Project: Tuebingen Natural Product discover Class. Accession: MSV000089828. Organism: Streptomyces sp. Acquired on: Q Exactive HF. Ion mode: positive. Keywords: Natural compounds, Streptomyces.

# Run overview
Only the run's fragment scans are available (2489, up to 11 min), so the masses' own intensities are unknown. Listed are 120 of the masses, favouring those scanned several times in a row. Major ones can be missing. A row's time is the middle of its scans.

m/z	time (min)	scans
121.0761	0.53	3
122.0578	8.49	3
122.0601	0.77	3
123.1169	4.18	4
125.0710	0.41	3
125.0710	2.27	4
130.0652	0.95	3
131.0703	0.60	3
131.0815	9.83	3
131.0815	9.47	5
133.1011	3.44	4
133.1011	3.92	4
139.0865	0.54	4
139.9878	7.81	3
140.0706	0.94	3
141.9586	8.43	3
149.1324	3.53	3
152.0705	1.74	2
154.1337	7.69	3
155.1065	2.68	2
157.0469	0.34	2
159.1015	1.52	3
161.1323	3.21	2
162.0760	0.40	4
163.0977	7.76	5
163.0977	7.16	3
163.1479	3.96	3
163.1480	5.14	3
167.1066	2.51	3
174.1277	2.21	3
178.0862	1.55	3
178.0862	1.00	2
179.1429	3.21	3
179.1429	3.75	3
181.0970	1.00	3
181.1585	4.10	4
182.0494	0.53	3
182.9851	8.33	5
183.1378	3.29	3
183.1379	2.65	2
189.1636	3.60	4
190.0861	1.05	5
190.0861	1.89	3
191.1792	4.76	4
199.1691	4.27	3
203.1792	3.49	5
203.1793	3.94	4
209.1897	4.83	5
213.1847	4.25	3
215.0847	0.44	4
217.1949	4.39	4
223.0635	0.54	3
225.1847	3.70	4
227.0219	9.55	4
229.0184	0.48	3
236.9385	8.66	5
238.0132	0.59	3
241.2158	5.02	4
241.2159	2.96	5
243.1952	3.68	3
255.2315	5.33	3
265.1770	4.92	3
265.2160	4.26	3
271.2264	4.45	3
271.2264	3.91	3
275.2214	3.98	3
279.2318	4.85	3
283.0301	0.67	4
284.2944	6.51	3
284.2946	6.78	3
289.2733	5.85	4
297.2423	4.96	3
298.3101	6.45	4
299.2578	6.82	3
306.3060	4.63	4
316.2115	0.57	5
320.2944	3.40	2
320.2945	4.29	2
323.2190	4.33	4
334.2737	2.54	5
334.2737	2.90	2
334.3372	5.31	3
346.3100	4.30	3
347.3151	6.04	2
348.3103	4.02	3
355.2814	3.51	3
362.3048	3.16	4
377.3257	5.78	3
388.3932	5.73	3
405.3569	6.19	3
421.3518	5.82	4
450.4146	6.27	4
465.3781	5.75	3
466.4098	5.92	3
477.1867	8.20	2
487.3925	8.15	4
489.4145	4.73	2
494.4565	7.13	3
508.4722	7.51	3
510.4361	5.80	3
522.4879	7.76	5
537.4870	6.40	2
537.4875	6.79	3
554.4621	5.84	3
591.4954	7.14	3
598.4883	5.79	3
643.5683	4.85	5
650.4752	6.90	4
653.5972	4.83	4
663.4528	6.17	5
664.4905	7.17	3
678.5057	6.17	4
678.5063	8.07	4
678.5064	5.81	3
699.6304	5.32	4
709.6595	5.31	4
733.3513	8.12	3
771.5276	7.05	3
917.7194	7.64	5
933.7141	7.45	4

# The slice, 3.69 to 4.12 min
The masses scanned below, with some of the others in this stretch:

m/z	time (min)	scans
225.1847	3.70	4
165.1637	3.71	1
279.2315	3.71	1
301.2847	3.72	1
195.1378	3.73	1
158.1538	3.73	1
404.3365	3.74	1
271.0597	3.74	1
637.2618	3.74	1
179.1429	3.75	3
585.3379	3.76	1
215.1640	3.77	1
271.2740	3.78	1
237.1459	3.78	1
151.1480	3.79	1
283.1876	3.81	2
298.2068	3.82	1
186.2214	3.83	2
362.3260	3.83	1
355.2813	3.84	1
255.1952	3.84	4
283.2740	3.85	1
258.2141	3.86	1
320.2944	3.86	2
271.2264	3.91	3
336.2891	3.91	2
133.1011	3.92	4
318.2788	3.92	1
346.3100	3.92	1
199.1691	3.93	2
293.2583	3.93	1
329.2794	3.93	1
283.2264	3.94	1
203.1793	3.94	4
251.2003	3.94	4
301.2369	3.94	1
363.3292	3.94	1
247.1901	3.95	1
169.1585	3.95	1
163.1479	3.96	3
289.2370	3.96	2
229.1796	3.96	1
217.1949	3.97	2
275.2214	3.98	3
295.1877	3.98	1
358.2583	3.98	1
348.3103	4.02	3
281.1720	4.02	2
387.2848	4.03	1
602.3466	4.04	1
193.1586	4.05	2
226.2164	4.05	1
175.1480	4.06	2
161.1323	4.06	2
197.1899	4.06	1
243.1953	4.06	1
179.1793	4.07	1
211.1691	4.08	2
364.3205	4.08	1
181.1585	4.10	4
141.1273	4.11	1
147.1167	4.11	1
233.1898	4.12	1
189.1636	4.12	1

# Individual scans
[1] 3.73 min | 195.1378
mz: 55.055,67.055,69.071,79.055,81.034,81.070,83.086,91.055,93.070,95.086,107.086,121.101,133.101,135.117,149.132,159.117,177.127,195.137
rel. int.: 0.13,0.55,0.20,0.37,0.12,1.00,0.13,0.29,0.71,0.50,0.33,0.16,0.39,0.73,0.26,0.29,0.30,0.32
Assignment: The ion is C12H19O2+.
Fragment ions: 195.137 C12H19O2+ (precursor); 177.127 C12H17O+ (loss of H2O); 159.117 C12H15+ (loss of 2 H2O); 149.132 C11H17+ (loss of CH2O2); 135.117 C10H15+ (loss of C2H4O2); 133.101 C10H13+ (loss of C2H6O2); 121.101 C9H13+ (loss of C3H6O2); 107.086 C8H11+ (loss of C4H8O2); 95.086 C7H11+ (loss of C5H8O2); 93.070 C7H9+ (loss of C5H10O2); 91.055 C7H7+ (loss of C5H12O2); 83.086 C6H11+ (loss of C6H8O2); 81.070 C6H9+ (loss of C6H10O2); 81.034 C5H5O+ (loss of C7H14O); 79.055 C6H7+ (loss of C6H12O2); 69.071 C5H9+ (loss of C7H10O2); 67.055 C5H7+ (loss of C7H12O2); 55.055 C4H7+ (loss of C8H12O2)

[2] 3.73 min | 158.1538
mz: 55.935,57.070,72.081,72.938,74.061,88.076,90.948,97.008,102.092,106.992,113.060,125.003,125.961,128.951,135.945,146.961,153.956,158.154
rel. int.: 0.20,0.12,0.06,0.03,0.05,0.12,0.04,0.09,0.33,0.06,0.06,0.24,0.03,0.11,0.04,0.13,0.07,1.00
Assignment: Likely formula C9H19NO ([M+H]+, ion C9H20NO+).

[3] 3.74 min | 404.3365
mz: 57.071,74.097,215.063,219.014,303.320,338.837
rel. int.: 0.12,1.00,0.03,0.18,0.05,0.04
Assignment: Best ion formula, uncertain: C22H46NO5+.
Fragment ions: 74.097 C4H12N+; 57.071 C4H9+

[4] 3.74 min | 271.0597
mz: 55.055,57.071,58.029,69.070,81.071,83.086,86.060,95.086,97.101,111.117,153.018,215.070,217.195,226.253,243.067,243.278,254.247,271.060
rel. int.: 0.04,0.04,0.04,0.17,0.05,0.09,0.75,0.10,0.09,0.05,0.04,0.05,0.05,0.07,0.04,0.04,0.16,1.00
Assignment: The ion is C15H11O5+. This scan alone may not settle the call.

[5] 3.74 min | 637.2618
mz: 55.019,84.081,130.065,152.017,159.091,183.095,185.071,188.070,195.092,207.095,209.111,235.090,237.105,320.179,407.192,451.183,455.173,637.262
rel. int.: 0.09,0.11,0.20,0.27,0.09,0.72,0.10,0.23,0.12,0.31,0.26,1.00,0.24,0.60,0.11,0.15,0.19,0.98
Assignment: Low-mass fragments fit 130.065 C9H8N+, 84.081 C5H10N+. Often a marker: 130.065 (indole methylene); isomers are possible.

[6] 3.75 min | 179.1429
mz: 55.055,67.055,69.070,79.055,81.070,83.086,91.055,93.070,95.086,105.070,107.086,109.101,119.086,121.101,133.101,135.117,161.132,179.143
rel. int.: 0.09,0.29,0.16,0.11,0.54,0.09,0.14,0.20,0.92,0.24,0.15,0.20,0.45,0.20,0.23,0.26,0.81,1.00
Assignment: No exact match. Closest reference: 10-Hydroxydecanoic acid, O=C(O)CCCCCCCCCO ([M+H-2H2O]+ 153.1274), shifted by +26.0157 (+C2H2). Ion formula C12H19O+. Probably C2H2 more (two carbons and a double bond); the site is not known. The link is tentative.
Fragment ions: 179.143 C12H19O+ (precursor); 161.132 C12H17+ (loss of H2O); 135.117 C10H15+ (loss of C2H4O); 133.101 C10H13+ (loss of C2H6O); 121.101 C9H13+ (loss of C3H6O); 119.086 C9H11+ (loss of C3H8O); 109.101 C8H13+ (loss of C4H6O); 107.086 C8H11+ (loss of C4H8O); 105.070 C8H9+ (loss of C4H10O); 95.086 C7H11+ (loss of C5H8O); 93.070 C7H9+ (loss of C5H10O); 91.055 C7H7+ (loss of C5H12O); 83.086 C6H11+ (loss of C6H8O); 81.070 C6H9+ (loss of C6H10O); 79.055 C6H7+ (loss of C6H12O); 69.070 C5H9+ (loss of C7H10O); 67.055 C5H7+ (loss of C7H12O); 55.055 C4H7+ (loss of C8H12O)

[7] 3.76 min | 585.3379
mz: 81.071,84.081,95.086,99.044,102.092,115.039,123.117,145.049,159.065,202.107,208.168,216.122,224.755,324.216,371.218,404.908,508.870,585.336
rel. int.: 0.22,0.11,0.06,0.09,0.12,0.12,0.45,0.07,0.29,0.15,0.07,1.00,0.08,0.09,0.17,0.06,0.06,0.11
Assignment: Best ion formula, uncertain: C29H49N2O10+.
Fragment ions: 585.336 C29H49N2O10+ (precursor); 371.218 C18H31N2O6+; 202.107 C9H16NO4+; 159.065 C7H11O4+; 145.049 C6H9O4+; 123.117 C9H15+; 115.039 C5H7O3+; 102.092 C5H12NO+; 99.044 C5H7O2+; 95.086 C7H11+; 84.081 C5H10N+; 81.071 C6H9+

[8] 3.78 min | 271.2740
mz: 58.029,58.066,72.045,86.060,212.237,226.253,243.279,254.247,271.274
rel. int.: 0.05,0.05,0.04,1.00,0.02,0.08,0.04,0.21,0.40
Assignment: The ion is C16H35N2O+.
Fragment ions: 271.274 C16H35N2O+ (precursor); 243.279 C15H35N2+ (loss of CO); 226.253 C15H32N+ (loss of CH3NO); 86.060 C4H8NO+ (loss of C12H27N); 72.045 C3H6NO+ (loss of C13H29N); 58.066 C3H8N+; 58.029 C2H4NO+

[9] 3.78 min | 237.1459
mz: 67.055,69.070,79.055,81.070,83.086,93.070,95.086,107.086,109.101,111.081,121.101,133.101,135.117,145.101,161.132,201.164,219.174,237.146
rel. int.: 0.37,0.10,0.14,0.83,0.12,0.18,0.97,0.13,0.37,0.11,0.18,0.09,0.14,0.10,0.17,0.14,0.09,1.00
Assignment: Likely formula C12H22O3 ([M+Na]+, ion C12H22NaO3+).
Fragment ions: 237.146 C12H22NaO3+ (precursor); 161.132 C12H17+; 145.101 C11H13+; 135.117 C10H15+; 133.101 C10H13+; 121.101 C9H13+; 111.081 C7H11O+ (loss of C5H11NaO2); 109.101 C8H13+ (loss of C4H9NaO3); 107.086 C8H11+; 95.086 C7H11+ (loss of C5H11NaO3); 93.070 C7H9+; 83.086 C6H11+ (loss of C6H11NaO3); 81.070 C6H9+ (loss of C6H13NaO3); 79.055 C6H7+; 69.070 C5H9+ (loss of C7H13NaO3); 67.055 C5H7+ (loss of C7H15NaO3)

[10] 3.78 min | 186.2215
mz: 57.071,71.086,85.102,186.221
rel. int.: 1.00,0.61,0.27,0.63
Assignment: The ion is C12H28N+. Likely class: Organonitrogen compounds.
Fragment ions: 186.221 C12H28N+ (precursor); 85.102 C6H13+ (loss of C6H15N); 71.086 C5H11+ (loss of C7H17N); 57.071 C4H9+ (loss of C8H19N)

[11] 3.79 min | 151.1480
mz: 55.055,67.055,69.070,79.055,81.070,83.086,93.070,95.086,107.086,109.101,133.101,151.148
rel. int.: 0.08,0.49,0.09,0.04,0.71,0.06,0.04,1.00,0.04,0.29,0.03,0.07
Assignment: The ion is C11H19+.
Fragment ions: 151.148 C11H19+ (precursor); 109.101 C8H13+ (loss of C3H6); 107.086 C8H11+ (loss of C3H8); 95.086 C7H11+ (loss of C4H8); 83.086 C6H11+ (loss of C5H8); 81.070 C6H9+ (loss of C5H10); 69.070 C5H9+ (loss of C6H10); 67.055 C5H7+ (loss of C6H12); 55.055 C4H7+ (loss of C7H12)

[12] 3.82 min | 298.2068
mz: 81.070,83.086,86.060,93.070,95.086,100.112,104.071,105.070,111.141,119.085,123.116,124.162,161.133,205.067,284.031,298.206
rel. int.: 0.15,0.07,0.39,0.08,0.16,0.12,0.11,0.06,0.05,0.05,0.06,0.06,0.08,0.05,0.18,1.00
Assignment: Low-mass fragments fit 95.086 C7H11+, 93.070 C7H9+, 86.060 C4H8NO+, 81.070 C6H9+.

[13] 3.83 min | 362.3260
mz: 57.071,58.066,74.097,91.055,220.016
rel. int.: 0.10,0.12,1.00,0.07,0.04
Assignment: The ion is C20H44NO4+.
Fragment ions: 91.055 C7H7+; 74.097 C4H12N+; 58.066 C3H8N+; 57.071 C4H9+

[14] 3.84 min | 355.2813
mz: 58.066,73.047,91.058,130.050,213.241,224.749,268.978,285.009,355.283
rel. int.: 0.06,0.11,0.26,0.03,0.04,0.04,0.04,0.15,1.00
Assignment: Likely siloxane background ion.

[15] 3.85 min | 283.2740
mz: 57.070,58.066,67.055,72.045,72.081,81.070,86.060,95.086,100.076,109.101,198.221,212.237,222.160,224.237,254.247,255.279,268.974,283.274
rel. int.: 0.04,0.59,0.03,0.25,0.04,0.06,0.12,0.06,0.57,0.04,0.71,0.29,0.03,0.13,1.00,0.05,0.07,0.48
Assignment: Best ion formula, uncertain: C17H35N2O+.
Candidates for C17H34N2O [M+H]+, with the chance of each: 1-dodecyl-1,4-diazepan-2-one, CCCCCCCCCCCCN1CCCNCC1=O, p=0.16; not listed, p=0.84
Fragment ions: 283.274 C17H35N2O+ (precursor); 255.279 C16H35N2+ (loss of CO); 224.237 C15H30N+ (loss of C2H5NO); 212.237 C14H30N+ (loss of C3H5NO); 198.221 C13H28N+ (loss of C4H7NO); 109.101 C8H13+ (loss of C9H22N2O); 100.076 C5H10NO+ (loss of C12H25N); 95.086 C7H11+ (loss of C10H24N2O); 86.060 C4H8NO+ (loss of C13H27N); 81.070 C6H9+; 72.045 C3H6NO+; 58.066 C3H8N+

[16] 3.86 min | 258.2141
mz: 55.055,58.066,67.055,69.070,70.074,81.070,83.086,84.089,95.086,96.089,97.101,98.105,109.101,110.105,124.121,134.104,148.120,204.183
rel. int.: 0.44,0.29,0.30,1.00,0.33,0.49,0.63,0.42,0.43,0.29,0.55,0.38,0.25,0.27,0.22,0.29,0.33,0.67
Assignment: Losses from the precursor: 3 H2O to 204.183.

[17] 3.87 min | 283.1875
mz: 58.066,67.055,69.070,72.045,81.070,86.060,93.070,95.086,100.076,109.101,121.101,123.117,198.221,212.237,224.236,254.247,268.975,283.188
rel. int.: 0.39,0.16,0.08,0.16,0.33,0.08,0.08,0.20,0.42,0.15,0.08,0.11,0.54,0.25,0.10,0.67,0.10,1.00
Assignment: Low-mass fragments fit 81.070 C6H9+, 72.045 C3H6NO+, 69.070 C5H9+, 67.055 C5H7+.

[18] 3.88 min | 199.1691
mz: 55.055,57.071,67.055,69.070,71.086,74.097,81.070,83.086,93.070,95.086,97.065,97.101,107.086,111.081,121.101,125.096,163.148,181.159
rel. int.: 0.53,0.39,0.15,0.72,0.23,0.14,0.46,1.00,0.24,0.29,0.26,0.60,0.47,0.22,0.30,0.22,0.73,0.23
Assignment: The ion is C12H23O2+.
Fragment ions: 181.159 C12H21O+ (loss of H2O); 163.148 C12H19+ (loss of 2 H2O); 125.096 C8H13O+ (loss of C4H10O); 121.101 C9H13+; 111.081 C7H11O+ (loss of C5H12O); 107.086 C8H11+; 97.101 C7H13+ (loss of C5H10O2); 97.065 C6H9O+ (loss of C6H14O); 95.086 C7H11+ (loss of C5H12O2); 93.070 C7H9+; 83.086 C6H11+ (loss of C6H12O2); 81.070 C6H9+ (loss of C6H14O2); 71.086 C5H11+ (loss of C7H12O2); 69.070 C5H9+ (loss of C7H14O2); 67.055 C5H7+ (loss of C7H16O2); 57.071 C4H9+ (loss of C8H14O2); 55.055 C4H7+ (loss of C8H16O2)

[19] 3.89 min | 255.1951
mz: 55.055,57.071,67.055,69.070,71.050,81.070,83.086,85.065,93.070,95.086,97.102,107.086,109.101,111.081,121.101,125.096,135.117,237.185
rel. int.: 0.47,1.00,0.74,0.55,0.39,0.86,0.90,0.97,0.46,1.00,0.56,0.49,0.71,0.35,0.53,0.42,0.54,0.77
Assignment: The ion is C15H27O3+.
Fragment ions: 237.185 C15H25O2+ (loss of H2O); 135.117 C10H15+ (loss of C5H12O3); 125.096 C8H13O+ (loss of C7H14O2); 121.101 C9H13+ (loss of C6H14O3); 111.081 C7H11O+ (loss of C8H16O2); 109.101 C8H13+ (loss of C7H14O3); 107.086 C8H11+ (loss of C7H16O3); 97.102 C7H13+ (loss of C8H14O3); 95.086 C7H11+ (loss of C8H16O3); 93.070 C7H9+ (loss of C8H18O3); 85.065 C5H9O+ (loss of C10H18O2); 83.086 C6H11+ (loss of C9H16O3); 81.070 C6H9+ (loss of C9H18O3); 71.050 C4H7O+ (loss of C11H20O2); 69.070 C5H9+ (loss of C10H18O3); 67.055 C5H7+ (loss of C10H20O3); 57.071 C4H9+ (loss of C11H18O3); 55.055 C4H7+

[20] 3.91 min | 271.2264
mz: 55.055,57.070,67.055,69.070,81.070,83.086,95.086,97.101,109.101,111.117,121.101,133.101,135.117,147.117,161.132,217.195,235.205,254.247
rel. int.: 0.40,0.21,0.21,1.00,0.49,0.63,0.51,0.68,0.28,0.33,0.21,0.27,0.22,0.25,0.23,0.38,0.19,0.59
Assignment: The ion is C16H31O3+.
Fragment ions: 235.205 C16H27O+ (loss of 2 H2O); 217.195 C16H25+ (loss of 3 H2O); 147.117 C11H15+; 135.117 C10H15+; 133.101 C10H13+; 121.101 C9H13+; 111.117 C8H15+ (loss of C8H16O3); 109.101 C8H13+ (loss of C8H18O3); 97.101 C7H13+ (loss of C9H18O3); 95.086 C7H11+ (loss of C9H20O3); 83.086 C6H11+ (loss of C10H20O3); 81.070 C6H9+ (loss of C10H22O3); 69.070 C5H9+; 67.055 C5H7+; 57.070 C4H9+; 55.055 C4H7+

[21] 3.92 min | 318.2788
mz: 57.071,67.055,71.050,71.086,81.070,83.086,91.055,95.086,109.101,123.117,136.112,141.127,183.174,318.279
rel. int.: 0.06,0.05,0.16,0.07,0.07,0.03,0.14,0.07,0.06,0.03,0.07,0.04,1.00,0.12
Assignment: Likely formula C21H36NO ([M]+, ion C21H36NO+). Likely class: Benzene and substituted derivatives.
Candidates for C21H36NO [M]+, with the chance of each: CCCCCCCCC(=O)CCC[N+](C)(C)Cc1ccccc1 (in silico), p=0.22; not listed, p=0.78
Fragment ions: 318.279 C21H36NO+ (precursor); 183.174 C12H23O+ (loss of C9H13N); 136.112 C9H14N+ (loss of C12H22O); 109.101 C8H13+; 95.086 C7H11+; 91.055 C7H7+; 81.070 C6H9+; 71.086 C5H11+; 71.050 C4H7O+; 67.055 C5H7+; 57.071 C4H9+

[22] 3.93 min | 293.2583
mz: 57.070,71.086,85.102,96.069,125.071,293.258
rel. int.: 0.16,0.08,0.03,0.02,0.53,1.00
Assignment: Best ion formula, uncertain: C18H33N2O+.
Fragment ions: 293.258 C18H33N2O+ (precursor); 125.071 C6H9N2O+ (loss of C12H24); 85.102 C6H13+; 71.086 C5H11+; 57.070 C4H9+

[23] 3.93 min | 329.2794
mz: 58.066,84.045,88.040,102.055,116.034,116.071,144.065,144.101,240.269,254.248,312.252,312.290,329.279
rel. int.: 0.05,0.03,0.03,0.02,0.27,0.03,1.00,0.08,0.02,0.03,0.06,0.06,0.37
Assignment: Tentatively CCCCCCCCCCCCCNC(CCC(N)=O)C(=O)O or a related isomer (C18H36N2O3, [M+H]+). Likely class: Carboxylic acids and derivatives.
Candidates for C18H36N2O3 [M+H]+, with the chance of each: CCCCCCCCCCCCCNC(CCC(N)=O)C(=O)O, p=0.29; CCCCCCCCCCCCCCNC(CC(N)=O)C(=O)O, p=0.25; not listed, p=0.46
Fragment ions: 329.279 C18H37N2O3+ (precursor); 144.065 C6H10NO3+ (loss of C12H27N); 116.034 C4H6NO3+; 58.066 C3H8N+

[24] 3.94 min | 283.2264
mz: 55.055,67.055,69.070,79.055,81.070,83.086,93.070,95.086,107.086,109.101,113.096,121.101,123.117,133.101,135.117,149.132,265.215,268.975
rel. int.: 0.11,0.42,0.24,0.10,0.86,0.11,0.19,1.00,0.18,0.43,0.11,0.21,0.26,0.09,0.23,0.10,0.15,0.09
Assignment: The ion is C17H31O3+.
Fragment ions: 149.132 C11H17+ (loss of C6H14O3); 135.117 C10H15+ (loss of C7H16O3); 133.101 C10H13+; 123.117 C9H15+ (loss of C8H16O3); 121.101 C9H13+ (loss of C8H18O3); 113.096 C7H13O+ (loss of C10H18O2); 109.101 C8H13+ (loss of C9H18O3); 107.086 C8H11+ (loss of C9H20O3); 95.086 C7H11+ (loss of C10H20O3); 93.070 C7H9+ (loss of C10H22O3); 83.086 C6H11+; 81.070 C6H9+; 79.055 C6H7+; 69.070 C5H9+; 67.055 C5H7+; 55.055 C4H7+

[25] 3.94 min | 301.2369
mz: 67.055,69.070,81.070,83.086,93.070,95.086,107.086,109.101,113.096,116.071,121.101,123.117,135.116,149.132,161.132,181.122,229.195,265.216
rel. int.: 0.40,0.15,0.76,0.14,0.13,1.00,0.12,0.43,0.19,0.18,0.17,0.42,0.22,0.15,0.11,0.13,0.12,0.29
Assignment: Likely formula C17H32O4 ([M+H]+, ion C17H33O4+).
Fragment ions: 161.132 C12H17+; 149.132 C11H17+; 135.116 C10H15+; 123.117 C9H15+ (loss of C8H18O4); 121.101 C9H13+; 113.096 C7H13O+ (loss of C10H20O3); 109.101 C8H13+ (loss of C9H20O4); 107.086 C8H11+; 95.086 C7H11+; 93.070 C7H9+; 83.086 C6H11+; 81.070 C6H9+; 69.070 C5H9+; 67.055 C5H7+

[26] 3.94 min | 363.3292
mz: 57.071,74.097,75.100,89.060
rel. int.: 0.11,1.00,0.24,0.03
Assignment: Best ion formula, uncertain: C20H44NO4+. The selected precursor is its M+1 isotope peak.

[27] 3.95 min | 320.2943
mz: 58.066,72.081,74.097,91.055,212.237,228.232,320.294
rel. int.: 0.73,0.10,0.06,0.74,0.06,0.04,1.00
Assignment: Likely formula C21H38NO ([M]+, ion C21H38NO+).
Fragment ions: 320.294 C21H38NO+ (precursor); 228.232 C14H30NO+ (loss of C7H8); 212.237 C14H30N+ (loss of C7H8O); 91.055 C7H7+; 74.097 C4H12N+; 72.081 C4H10N+; 58.066 C3H8N+

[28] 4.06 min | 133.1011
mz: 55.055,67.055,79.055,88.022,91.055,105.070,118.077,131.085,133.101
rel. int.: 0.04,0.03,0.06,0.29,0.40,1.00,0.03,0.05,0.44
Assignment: The ion is C10H13+.
Fragment ions: 133.101 C10H13+ (precursor); 105.070 C8H9+ (loss of C2H4); 91.055 C7H7+ (loss of C3H6); 79.055 C6H7+ (loss of C4H6); 55.055 C4H7+ (loss of C6H6)

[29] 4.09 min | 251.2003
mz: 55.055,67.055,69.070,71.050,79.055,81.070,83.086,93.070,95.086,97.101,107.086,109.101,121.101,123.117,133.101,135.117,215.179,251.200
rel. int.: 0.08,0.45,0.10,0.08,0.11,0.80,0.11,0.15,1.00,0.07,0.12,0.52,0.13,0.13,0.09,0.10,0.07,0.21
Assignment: The ion is C16H27O2+. Likely class: Fatty Acyls.
Fragment ions: 251.200 C16H27O2+ (precursor); 215.179 C16H23+ (loss of 2 H2O); 135.117 C10H15+ (loss of C6H12O2); 133.101 C10H13+ (loss of C6H14O2); 123.117 C9H15+ (loss of C7H12O2); 121.101 C9H13+ (loss of C7H14O2); 109.101 C8H13+ (loss of C8H14O2); 107.086 C8H11+ (loss of C8H16O2); 97.101 C7H13+ (loss of C9H14O2); 95.086 C7H11+ (loss of C9H16O2); 93.070 C7H9+ (loss of C9H18O2); 83.086 C6H11+ (loss of C10H16O2); 81.070 C6H9+ (loss of C10H18O2); 79.055 C6H7+ (loss of C10H20O2); 71.050 C4H7O+ (loss of C12H20O); 69.070 C5H9+ (loss of C11H18O2); 67.055 C5H7+ (loss of C11H20O2); 55.055 C4H7+ (loss of C12H20O2)

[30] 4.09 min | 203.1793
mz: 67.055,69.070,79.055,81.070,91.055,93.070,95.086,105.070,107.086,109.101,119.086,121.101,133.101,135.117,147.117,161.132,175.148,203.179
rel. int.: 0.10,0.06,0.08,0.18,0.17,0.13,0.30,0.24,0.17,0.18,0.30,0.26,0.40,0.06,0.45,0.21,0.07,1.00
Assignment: The ion is C15H23+.
Fragment ions: 203.179 C15H23+ (precursor); 175.148 C13H19+ (loss of C2H4); 161.132 C12H17+ (loss of C3H6); 147.117 C11H15+ (loss of C4H8); 135.117 C10H15+ (loss of C5H8); 133.101 C10H13+ (loss of C5H10); 121.101 C9H13+ (loss of C6H10); 119.086 C9H11+ (loss of C6H12); 109.101 C8H13+ (loss of C7H10); 107.086 C8H11+ (loss of C7H12); 105.070 C8H9+ (loss of C7H14); 95.086 C7H11+ (loss of C8H12); 93.070 C7H9+ (loss of C8H14); 91.055 C7H7+ (loss of C8H16); 81.070 C6H9+ (loss of C9H14); 79.055 C6H7+ (loss of C9H16); 69.070 C5H9+ (loss of C10H14); 67.055 C5H7+ (loss of C10H16)

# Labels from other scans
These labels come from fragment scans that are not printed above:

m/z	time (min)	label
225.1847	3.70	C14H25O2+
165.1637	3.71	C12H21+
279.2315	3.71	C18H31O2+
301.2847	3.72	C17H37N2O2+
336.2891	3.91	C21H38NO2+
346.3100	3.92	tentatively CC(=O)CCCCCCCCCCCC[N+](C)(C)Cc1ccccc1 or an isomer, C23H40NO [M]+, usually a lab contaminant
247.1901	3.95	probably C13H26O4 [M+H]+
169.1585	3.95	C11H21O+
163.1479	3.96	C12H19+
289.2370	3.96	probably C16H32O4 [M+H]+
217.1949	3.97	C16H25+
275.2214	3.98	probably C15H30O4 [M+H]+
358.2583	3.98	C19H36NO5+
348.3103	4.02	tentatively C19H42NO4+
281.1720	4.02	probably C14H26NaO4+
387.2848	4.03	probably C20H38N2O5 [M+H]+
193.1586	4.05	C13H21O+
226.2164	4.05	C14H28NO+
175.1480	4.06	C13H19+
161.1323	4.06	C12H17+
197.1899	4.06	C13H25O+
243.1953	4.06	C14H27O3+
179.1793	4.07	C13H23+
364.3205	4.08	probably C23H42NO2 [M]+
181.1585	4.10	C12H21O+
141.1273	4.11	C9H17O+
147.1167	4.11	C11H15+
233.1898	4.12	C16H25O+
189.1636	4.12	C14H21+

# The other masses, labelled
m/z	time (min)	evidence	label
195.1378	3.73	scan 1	C12H19O2+
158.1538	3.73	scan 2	probably C9H19NO [M+H]+
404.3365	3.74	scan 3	tentatively C22H46NO5+
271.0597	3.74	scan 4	probably C15H11O5+
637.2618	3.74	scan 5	unassigned
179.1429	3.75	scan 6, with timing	probably [M+H-2H2O]+ of the molecule that gives 237.1459 (C12H22O3)
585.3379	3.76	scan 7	tentatively C29H49N2O10+
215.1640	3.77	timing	probably [M+H]+ of the molecule that gives 237.1459 (C12H22O3)
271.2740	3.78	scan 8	C16H35N2O+
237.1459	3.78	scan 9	probably C12H22O3 [M+Na]+
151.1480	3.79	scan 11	C11H19+
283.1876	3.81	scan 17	unassigned
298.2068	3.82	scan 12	unassigned
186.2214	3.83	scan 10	C12H28N+
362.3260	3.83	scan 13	C20H44NO4+
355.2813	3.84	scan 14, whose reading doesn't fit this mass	unassigned
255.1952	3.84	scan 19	C15H27O3+
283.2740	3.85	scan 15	tentatively C17H35N2O+
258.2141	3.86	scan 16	unassigned
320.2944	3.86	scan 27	probably C21H38NO [M]+
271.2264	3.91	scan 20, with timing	probably [M+H-H2O]+ of the molecule that gives 289.2370 (C16H32O4)
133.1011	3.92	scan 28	C10H13+
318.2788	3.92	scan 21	probably C21H36NO [M]+
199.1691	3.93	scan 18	C12H23O2+
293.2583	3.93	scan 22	tentatively C18H33N2O+
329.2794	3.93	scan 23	tentatively CCCCCCCCCCCCCNC(CCC(N)=O)C(=O)O or an isomer, C18H36N2O3 [M+H]+
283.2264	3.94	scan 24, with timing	probably [M+H-H2O]+ of the molecule that gives 301.2369 (C17H32O4)
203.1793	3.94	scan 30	C15H23+
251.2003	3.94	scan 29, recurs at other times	C16H27O2+ (perhaps background, or a peak's tail)
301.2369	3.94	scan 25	probably C17H32O4 [M+H]+
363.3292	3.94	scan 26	perhaps an isotope peak of C20H44NO4+
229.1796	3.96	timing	probably [M+H-H2O]+ of the molecule that gives 247.1901 (C13H26O4)
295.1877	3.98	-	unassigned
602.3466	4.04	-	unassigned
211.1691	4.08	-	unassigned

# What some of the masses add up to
- At 3.78 min, 3 masses probably come from one molecule, C12H22O3: 237.1459 [M+Na]+, 215.1640 [M+H]+ and 179.1429 [M+H-2H2O]+.
- At 3.94 min, 2 masses probably come from one molecule, C17H32O4: 301.2369 [M+H]+ and 283.2264 [M+H-H2O]+.
- At 3.95 min, 2 masses probably come from one molecule, C13H26O4: 247.1901 [M+H]+ and 229.1796 [M+H-H2O]+.
- At 3.96 min, 2 masses probably come from one molecule, C16H32O4: 289.2370 [M+H]+ and 271.2264 [M+H-H2O]+.